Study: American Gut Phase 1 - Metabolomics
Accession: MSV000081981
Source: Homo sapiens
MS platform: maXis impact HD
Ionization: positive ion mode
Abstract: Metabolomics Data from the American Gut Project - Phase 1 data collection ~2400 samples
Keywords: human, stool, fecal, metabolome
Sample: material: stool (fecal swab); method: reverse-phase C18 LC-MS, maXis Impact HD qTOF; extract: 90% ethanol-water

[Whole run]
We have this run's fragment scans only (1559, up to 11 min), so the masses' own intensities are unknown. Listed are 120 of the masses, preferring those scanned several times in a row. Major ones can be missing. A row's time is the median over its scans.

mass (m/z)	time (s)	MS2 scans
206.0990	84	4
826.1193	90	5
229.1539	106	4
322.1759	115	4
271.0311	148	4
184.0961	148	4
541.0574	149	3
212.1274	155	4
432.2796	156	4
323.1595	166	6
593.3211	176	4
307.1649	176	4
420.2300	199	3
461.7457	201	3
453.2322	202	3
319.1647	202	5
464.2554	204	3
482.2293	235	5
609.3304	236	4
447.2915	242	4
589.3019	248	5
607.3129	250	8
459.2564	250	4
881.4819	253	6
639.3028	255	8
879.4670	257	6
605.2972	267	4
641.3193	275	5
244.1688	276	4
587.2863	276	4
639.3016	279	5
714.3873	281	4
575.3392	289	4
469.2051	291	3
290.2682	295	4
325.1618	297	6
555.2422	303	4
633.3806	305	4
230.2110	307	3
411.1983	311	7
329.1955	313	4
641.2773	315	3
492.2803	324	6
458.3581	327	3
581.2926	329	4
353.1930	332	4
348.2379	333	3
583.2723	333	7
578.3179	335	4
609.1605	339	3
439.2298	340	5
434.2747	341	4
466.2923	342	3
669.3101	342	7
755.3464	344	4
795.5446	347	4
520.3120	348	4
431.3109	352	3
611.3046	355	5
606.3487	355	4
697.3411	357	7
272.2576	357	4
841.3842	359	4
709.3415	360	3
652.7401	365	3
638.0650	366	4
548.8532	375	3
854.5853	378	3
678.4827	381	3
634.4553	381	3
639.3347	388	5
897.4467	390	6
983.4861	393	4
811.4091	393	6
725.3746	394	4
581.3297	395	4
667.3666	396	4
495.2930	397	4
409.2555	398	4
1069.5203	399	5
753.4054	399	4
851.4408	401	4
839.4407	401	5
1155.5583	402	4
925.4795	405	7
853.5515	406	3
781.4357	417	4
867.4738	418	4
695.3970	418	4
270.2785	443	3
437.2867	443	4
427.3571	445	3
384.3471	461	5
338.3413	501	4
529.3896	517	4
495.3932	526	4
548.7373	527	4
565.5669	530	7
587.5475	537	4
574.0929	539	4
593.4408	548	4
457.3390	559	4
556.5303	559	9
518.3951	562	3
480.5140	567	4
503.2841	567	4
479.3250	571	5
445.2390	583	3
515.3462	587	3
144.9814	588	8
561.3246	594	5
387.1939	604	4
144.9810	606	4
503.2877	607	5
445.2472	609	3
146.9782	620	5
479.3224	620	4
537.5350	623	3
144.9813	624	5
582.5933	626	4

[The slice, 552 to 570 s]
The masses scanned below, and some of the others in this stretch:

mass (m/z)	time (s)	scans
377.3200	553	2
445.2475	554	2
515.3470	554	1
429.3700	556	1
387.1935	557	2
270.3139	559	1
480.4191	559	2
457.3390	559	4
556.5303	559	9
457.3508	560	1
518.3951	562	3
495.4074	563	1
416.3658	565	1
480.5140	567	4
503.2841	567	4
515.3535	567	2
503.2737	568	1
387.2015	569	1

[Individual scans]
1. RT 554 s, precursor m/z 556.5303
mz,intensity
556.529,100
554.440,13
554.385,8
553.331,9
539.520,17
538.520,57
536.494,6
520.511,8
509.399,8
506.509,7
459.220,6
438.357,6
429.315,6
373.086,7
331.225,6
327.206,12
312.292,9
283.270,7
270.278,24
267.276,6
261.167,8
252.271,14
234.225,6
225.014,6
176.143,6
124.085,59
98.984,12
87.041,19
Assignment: Best ion formula, uncertain: C34H70NO4+.

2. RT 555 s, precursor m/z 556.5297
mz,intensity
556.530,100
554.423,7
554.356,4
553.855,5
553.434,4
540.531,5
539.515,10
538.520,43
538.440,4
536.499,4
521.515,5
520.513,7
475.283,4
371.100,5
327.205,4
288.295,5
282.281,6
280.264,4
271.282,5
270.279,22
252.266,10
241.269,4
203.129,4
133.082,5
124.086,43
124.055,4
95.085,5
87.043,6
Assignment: Ion formula C34H70NO4+; adduct and structure open. This scan alone may not settle the call.

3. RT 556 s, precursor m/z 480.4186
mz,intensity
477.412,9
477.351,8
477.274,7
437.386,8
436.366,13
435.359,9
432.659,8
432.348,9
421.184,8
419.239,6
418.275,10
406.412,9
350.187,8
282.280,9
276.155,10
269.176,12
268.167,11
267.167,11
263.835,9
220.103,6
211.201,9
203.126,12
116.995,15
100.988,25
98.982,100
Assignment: Best ion formula, uncertain: C26H59NO4P+. This scan alone may not settle the call.

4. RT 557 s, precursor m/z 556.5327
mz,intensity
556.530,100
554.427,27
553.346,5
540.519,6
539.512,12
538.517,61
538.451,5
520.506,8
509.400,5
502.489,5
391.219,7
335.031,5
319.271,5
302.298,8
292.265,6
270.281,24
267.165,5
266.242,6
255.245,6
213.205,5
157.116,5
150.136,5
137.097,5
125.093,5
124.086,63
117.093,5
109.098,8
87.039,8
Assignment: Ion formula C34H70NO4+; adduct and structure open. This scan alone may not settle the call.

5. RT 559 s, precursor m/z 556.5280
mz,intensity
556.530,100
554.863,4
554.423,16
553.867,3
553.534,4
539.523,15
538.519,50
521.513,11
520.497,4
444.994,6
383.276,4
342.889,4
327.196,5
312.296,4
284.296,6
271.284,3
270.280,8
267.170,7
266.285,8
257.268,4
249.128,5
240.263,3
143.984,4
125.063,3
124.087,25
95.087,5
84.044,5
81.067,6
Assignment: Best ion formula, uncertain: C34H70NO4+.

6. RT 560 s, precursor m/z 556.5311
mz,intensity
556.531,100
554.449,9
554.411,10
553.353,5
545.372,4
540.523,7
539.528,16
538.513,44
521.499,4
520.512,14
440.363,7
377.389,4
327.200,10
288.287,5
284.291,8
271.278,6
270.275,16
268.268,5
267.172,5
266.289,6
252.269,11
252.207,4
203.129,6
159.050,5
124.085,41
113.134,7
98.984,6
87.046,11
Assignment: Best ion formula, uncertain: C34H70NO4+.

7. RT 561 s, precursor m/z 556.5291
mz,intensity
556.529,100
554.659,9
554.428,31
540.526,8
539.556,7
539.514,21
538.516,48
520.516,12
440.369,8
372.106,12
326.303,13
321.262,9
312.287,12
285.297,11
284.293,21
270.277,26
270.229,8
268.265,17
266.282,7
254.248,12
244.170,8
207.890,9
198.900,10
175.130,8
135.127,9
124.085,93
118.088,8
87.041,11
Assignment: Best ion formula, uncertain: C34H70NO4+.

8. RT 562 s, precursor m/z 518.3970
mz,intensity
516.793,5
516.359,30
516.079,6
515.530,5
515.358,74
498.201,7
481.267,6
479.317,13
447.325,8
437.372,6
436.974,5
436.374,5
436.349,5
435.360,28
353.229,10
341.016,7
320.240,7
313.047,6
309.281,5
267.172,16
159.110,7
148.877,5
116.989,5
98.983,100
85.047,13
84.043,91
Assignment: Best ion formula, uncertain: C33H53NNaO2+. This ion alone may not settle the call.
Peak formulas, by exact mass: m/z 84.043 C2H7NNaO+; m/z 267.172 C17H24NaO+

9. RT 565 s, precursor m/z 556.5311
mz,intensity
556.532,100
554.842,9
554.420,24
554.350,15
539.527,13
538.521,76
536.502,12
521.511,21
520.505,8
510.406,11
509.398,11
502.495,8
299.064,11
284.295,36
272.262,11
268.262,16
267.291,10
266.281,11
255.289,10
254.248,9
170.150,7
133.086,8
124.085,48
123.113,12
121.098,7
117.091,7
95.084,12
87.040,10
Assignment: Tentatively the lipid Cer 34:0;O3 (C34H69NO4, [M+H]+).

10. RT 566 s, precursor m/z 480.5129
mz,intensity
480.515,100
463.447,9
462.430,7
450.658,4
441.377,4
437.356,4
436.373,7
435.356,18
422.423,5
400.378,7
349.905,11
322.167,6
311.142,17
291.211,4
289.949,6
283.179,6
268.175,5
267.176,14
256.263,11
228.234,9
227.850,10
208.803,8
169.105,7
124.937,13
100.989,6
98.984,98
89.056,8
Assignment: Best ion formula, uncertain: C32H66NO+. This scan alone may not settle the call.

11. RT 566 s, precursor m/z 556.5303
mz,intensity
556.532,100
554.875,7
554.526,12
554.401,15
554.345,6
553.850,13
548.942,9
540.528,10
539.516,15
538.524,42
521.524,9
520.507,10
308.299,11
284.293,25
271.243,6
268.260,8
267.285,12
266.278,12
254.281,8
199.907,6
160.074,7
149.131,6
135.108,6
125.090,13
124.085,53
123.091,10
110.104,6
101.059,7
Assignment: Best ion formula, uncertain: C34H70NO4+.

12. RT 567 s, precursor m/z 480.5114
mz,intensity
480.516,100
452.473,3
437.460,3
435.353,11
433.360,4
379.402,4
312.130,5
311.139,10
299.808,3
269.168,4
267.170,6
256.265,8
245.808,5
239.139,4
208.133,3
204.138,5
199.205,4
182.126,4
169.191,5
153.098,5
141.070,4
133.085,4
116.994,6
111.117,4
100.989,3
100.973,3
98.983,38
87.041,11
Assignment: Best ion formula, uncertain: C32H66NO+. This scan alone may not settle the call.

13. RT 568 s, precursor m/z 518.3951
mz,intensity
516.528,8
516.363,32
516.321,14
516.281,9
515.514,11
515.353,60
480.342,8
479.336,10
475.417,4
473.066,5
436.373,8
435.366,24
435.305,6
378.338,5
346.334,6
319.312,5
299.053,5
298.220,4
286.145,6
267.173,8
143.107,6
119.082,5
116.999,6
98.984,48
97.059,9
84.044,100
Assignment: Best ion formula, uncertain: C33H53NNaO2+. This ion alone may not settle the call.

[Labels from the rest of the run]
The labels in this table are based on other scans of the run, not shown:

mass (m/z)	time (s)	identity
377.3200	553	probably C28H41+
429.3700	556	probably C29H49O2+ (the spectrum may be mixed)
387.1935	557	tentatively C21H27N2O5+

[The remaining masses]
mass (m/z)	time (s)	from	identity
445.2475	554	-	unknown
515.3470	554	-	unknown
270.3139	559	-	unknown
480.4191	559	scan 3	tentatively C26H59NO4P+
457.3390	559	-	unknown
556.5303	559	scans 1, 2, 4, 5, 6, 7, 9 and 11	tentatively Cer 34:0;O3, C34H69NO4 [M+H]+
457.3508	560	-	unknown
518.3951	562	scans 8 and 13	tentatively C33H53NNaO2+
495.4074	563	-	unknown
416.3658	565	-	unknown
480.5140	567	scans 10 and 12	tentatively C32H66NO+
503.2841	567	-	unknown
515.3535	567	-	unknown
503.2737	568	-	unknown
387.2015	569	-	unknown